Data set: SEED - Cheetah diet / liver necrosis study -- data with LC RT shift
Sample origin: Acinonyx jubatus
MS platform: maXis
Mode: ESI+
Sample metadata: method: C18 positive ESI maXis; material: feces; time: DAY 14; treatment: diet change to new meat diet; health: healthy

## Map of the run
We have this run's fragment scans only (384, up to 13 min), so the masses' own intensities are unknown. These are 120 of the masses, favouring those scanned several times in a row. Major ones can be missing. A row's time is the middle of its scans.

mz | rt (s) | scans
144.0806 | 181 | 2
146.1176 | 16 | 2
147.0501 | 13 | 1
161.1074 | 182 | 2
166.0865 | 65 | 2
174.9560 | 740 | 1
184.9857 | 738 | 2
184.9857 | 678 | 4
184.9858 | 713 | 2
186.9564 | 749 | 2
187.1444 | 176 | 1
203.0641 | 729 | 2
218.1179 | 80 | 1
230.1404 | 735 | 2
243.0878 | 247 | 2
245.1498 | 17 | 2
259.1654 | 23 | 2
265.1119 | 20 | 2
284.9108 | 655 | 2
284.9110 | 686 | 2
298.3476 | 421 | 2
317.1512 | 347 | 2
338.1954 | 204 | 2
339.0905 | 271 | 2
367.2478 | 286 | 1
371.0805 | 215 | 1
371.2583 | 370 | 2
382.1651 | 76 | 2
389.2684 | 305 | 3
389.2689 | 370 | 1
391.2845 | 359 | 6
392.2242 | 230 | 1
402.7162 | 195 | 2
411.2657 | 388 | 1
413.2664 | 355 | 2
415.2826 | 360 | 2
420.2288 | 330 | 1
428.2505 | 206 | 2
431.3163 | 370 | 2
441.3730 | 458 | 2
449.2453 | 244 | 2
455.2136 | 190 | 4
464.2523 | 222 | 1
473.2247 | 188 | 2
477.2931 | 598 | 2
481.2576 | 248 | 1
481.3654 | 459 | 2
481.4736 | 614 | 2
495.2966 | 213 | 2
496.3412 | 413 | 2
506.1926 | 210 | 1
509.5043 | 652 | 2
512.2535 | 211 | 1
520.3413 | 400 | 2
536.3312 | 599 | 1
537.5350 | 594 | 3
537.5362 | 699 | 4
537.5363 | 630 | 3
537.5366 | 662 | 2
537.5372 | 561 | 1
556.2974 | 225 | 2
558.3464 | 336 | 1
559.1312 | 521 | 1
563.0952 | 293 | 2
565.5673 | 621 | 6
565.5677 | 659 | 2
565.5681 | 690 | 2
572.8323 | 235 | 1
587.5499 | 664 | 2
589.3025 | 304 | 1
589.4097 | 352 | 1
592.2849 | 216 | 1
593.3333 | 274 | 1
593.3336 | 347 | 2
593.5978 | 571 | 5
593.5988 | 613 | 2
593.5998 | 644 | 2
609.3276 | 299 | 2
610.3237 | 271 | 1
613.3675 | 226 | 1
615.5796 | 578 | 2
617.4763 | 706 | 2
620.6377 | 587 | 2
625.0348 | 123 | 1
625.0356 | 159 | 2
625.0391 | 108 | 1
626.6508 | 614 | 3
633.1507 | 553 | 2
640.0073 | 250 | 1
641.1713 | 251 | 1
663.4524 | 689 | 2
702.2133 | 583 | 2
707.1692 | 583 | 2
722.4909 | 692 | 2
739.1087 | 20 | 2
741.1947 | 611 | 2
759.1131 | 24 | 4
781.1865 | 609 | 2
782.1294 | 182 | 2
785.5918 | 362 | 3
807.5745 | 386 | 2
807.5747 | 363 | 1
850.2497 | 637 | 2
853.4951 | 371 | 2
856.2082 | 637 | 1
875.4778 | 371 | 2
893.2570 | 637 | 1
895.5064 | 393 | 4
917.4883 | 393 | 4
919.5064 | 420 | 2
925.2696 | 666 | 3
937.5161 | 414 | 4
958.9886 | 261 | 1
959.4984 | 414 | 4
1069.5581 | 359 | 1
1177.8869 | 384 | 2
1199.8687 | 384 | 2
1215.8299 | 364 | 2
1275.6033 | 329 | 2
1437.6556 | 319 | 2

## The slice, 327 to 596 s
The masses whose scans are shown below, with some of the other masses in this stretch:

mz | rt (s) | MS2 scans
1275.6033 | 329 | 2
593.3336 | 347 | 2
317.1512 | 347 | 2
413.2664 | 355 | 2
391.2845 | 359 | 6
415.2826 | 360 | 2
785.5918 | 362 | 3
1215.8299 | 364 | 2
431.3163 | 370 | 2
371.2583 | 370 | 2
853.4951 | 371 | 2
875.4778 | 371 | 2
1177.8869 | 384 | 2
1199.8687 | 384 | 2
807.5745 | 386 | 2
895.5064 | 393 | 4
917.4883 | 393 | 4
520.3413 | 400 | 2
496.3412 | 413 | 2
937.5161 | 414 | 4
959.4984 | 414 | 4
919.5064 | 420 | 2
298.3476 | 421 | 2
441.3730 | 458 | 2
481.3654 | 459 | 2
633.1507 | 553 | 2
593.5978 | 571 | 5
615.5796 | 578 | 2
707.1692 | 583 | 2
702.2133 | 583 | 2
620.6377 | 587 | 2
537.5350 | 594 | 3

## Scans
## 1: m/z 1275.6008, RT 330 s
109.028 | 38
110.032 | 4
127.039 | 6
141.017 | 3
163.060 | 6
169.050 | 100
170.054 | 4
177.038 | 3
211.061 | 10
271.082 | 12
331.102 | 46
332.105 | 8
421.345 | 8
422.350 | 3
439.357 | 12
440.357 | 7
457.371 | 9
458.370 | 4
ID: [M+H]+ of C61H94O28; probably Soyasaponin Af, CC(=O)OCC1OC(OC2C(O)COC(OC3C(O)C(C)(C)CC4C5=CCC6C7(C)CCC(OC8OC(C(=O)O)C(O)C(O)C8OC8OC(CO)C(O)C(O)C8O)C(C)(CO)C7CCC6(C)C5(C)CCC43C)C2O)C(OC(C)=O)C(OC(C)=O)C1OC(C)=O or a near isomer. Class: Organooxygen compounds.
Assigned peaks: 109.028 = C6H5O2+ | 127.039 = C6H7O3+ | 163.060 = C6H11O5+ | 169.050 = C8H9O4+ | 211.061 = C10H11O5+ | 271.082 = C12H15O7+ | 331.102 = C14H19O9+ | 421.345 = C30H45O+ | 439.357 = C30H47O2+

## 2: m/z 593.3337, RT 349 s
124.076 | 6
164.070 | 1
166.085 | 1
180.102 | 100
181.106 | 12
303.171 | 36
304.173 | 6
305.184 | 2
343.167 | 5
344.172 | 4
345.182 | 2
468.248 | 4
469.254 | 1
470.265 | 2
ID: Tentatively Urobilinogen, CCC1=C(C)C(Cc2[nH]c(Cc3[nH]c(CC4NC(=O)C(C)=C4CC)c(C)c3CCC(=O)O)c(CCC(=O)O)c2C)NC1=O (C33H44N4O6, [M+H]+).
Structure candidates for C33H44N4O6 [M+H]+, most likely first: Urobilinogen, CCC1=C(C)C(Cc2[nH]c(Cc3[nH]c(CC4NC(=O)C(C)=C4CC)c(C)c3CCC(=O)O)c(CCC(=O)O)c2C)NC1=O (0.65) | CCC1=C(C)C(Cc2[nH]c(Cc3[nH]c(CC4NC(=O)C(CC)=C4C)c(C)c3CCC(=O)O)c(CCC(=O)O)c2C)NC1=O (0.06) | other (0.29)
Assigned peaks: 124.076 = C7H10NO+ | 180.102 = C10H14NO2+ | 303.171 = C17H23N2O3+

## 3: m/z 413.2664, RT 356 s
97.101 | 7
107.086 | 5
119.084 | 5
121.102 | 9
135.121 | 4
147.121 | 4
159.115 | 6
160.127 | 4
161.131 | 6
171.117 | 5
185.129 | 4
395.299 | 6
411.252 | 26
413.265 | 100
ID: C24H38NaO4+; most likely C24H38O4 as [M+Na]+. No structure assigned.

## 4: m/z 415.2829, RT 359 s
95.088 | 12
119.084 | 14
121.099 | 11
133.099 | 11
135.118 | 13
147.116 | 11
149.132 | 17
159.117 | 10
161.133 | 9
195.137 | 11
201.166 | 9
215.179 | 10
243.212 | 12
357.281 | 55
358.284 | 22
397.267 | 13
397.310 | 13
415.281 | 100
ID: The ion is C24H40NaO4+.

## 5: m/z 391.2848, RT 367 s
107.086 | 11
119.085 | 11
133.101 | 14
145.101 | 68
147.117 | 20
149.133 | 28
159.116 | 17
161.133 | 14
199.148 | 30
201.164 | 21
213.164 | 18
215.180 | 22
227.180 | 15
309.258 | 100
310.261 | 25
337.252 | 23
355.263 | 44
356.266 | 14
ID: Appears at about the same time as scan 3, and together they fit one molecule, C24H38O4, as [M+Na]+ there and [M+H]+ here. Putatively 12-Ketolithocholic acid (C24H38O4, [M+H]+): C1CC2C(CC(=O)C3(C)C(C(C)CCC(=O)O)CCC23)C2(C)CCC(O)CC12.
Assigned peaks: 107.086 = C8H11+ | 119.085 = C9H11+ | 133.101 = C10H13+ | 145.101 = C11H13+ | 147.117 = C11H15+ | 149.133 = C11H17+ | 159.116 = C12H15+ | 161.133 = C12H17+ | 199.148 = C15H19+ | 201.164 = C15H21+ | 213.164 = C16H21+ | 215.180 = C16H23+ | 227.180 = C17H23+ | 309.258 = C23H33+ | 337.252 = C24H33O+ (loss of 3 H2O) | 355.263 = C24H35O2+ (loss of 2 H2O)

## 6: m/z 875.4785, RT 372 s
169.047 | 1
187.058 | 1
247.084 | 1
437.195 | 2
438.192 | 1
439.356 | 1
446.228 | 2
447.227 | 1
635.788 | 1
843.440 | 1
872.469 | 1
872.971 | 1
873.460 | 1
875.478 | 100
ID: The ion is C45H72NaO15+. Another ion of the same compound would help confirm this.

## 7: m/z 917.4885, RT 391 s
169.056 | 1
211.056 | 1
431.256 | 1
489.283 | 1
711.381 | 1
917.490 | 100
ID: Ion formula probably C47H74NaO16+. This scan alone may not settle the call.
Assigned peaks: 431.256 = C27H36NaO3+ | 711.381 = C33H59O16+ | 917.490 = C47H74NaO16+ precursor

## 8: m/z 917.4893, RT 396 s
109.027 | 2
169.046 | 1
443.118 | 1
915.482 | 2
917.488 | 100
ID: Ion formula probably C47H74NaO16+. This scan alone may not settle the call.

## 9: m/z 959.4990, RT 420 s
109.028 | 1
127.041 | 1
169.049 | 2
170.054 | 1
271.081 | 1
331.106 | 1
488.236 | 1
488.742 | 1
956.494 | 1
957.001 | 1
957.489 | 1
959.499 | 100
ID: C49H76NaO17+; most likely C49H76O17 as [M+Na]+. No structure assigned. Another ion of the same compound would help confirm this.
Assigned peaks: 109.028 = C6H5O2+ | 169.049 = C8H9O4+ | 271.081 = C12H15O7+ | 488.236 = C34H32O3+• | 959.499 = C49H76NaO17+ precursor

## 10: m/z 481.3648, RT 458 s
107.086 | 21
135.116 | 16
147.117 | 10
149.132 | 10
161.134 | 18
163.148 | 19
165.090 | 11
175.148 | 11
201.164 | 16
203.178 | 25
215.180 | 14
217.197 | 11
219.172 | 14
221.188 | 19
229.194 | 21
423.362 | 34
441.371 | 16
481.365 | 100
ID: C30H50NaO3+; most likely C30H50O3 as [M+Na]+. No structure assigned.
Assigned peaks: 107.086 = C8H11+ | 135.116 = C10H15+ | 147.117 = C11H15+ | 149.132 = C11H17+ | 163.148 = C12H19+ | 165.090 = C10H13O2+ | 175.148 = C13H19+ | 201.164 = C15H21+ | 215.180 = C16H23+ | 219.172 = C13H24NaO+ | 221.188 = C13H26NaO+ | 423.362 = C30H47O+ | 481.365 = C30H50NaO3+ precursor

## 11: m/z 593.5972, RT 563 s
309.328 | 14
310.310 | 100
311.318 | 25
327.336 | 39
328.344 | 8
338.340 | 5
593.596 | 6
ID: [M+H]+ of C38H76N2O2; probably CCCCCCCCCCCCCCCCCC(=O)NCCNC(=O)CCCCCCCCCCCCCCCCC or a near isomer.
Assigned peaks: 310.310 = C20H40NO+ | 327.336 = C20H43N2O+ | 593.596 = C38H77N2O2+ precursor

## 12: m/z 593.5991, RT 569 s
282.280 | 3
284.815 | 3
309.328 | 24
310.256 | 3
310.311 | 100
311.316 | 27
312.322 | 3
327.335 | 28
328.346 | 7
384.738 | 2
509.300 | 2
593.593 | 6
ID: [M+H]+ of C38H76N2O2; probably CCCCCCCCCCCCCCCCCC(=O)NCCNC(=O)CCCCCCCCCCCCCCCCC or a near isomer.
Assigned peaks: 310.311 = C20H40NO+ | 593.593 = C38H77N2O2+ precursor

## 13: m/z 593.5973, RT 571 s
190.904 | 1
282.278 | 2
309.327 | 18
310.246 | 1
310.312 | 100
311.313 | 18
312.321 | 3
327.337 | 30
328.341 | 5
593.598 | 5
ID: [M+H]+ of C38H76N2O2; probably CCCCCCCCCCCCCCCCCC(=O)NCCNC(=O)CCCCCCCCCCCCCCCCC or a near isomer.
Assigned peaks: 309.327 = C20H41N2+ | 310.312 = C20H40NO+ | 327.337 = C20H43N2O+ | 593.598 = C38H77N2O2+ precursor

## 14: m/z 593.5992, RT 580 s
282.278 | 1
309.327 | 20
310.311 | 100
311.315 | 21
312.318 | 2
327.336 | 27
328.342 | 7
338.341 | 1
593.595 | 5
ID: [M+H]+ of C38H76N2O2; probably CCCCCCCCCCCCCCCCCC(=O)NCCNC(=O)CCCCCCCCCCCCCCCCC or a near isomer. Class: Fatty Acyls.
Assigned peaks: 309.327 = C20H41N2+ | 310.311 = C20H40NO+ | 327.336 = C20H43N2O+ | 593.595 = C38H77N2O2+ precursor

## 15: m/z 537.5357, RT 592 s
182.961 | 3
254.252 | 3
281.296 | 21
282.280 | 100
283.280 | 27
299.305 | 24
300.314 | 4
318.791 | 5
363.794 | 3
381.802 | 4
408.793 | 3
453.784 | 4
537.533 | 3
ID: Tentatively N-[2-(hexadecanoylamino)ethyl]hexadecanamide, CCCCCCCCCCCCCCCC(=O)NCCNC(=O)CCCCCCCCCCCCCCC or a related isomer (C34H68N2O2, [M+H]+).
Assigned peaks: 282.280 = C18H36NO+ | 299.305 = C18H39N2O+ | 537.533 = C34H69N2O2+ precursor

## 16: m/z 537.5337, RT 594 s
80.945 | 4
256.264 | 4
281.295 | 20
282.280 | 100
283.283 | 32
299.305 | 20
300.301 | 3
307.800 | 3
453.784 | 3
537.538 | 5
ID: Tentatively N-[2-(hexadecanoylamino)ethyl]hexadecanamide, CCCCCCCCCCCCCCCC(=O)NCCNC(=O)CCCCCCCCCCCCCCC or a related isomer (C34H68N2O2, [M+H]+).
Assigned peaks: 281.295 = C18H37N2+ | 282.280 = C18H36NO+ | 299.305 = C18H39N2O+ | 537.538 = C34H69N2O2+ precursor

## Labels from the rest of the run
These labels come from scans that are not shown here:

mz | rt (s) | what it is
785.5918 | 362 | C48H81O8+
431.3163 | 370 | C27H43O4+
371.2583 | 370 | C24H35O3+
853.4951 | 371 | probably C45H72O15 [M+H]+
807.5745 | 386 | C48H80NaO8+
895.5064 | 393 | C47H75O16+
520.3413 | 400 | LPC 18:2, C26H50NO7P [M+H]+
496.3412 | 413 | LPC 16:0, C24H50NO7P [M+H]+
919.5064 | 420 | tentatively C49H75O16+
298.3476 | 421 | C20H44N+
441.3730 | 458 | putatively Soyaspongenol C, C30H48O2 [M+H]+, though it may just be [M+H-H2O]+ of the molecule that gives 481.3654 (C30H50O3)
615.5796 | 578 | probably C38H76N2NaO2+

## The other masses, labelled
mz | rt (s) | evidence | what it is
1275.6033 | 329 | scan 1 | likely Soyasaponin Af or an isomer, C61H94O28 [M+H]+
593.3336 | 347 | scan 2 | tentatively Urobilinogen, C33H44N4O6 [M+H]+
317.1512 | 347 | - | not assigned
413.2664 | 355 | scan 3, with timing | probably [M+Na]+ of the molecule that gives 391.2845 (putatively 12-Ketolithocholic acid)
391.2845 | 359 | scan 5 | putatively 12-Ketolithocholic acid, C24H38O4 [M+H]+
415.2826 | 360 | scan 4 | probably C24H40NaO4+
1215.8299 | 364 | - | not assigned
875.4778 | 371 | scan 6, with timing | probably [M+Na]+ of the molecule that gives 853.4951 (C45H72O15)
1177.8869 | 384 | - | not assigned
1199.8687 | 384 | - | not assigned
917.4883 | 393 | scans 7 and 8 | tentatively C47H74NaO16+
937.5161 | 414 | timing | probably [M+H]+ of the molecule that gives 959.4984 (C49H76O17)
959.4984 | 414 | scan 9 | probably C49H76O17 [M+Na]+
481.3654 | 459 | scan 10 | probably C30H50O3 [M+Na]+
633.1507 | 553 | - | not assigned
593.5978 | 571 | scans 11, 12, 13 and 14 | likely CCCCCCCCCCCCCCCCCC(=O)NCCNC(=O)CCCCCCCCCCCCCCCCC or an isomer, C38H76N2O2 [M+H]+, usually a lab contaminant
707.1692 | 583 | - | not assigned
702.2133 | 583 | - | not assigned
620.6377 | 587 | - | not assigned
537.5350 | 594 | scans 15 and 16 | tentatively N-[2-(hexadecanoylamino)ethyl]hexadecanamide or an isomer, C34H68N2O2 [M+H]+, usually a lab contaminant

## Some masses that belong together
- At 359 s, 2 masses probably come from one molecule, putatively 12-Ketolithocholic acid (C24H38O4): 391.2845 [M+H]+ and 413.2664 [M+Na]+.
- At 371 s, 2 masses probably come from one molecule, C45H72O15: 853.4951 [M+H]+ and 875.4778 [M+Na]+.
- At 414 s, 2 masses probably come from one molecule, C49H76O17: 959.4984 [M+Na]+ and 937.5161 [M+H]+.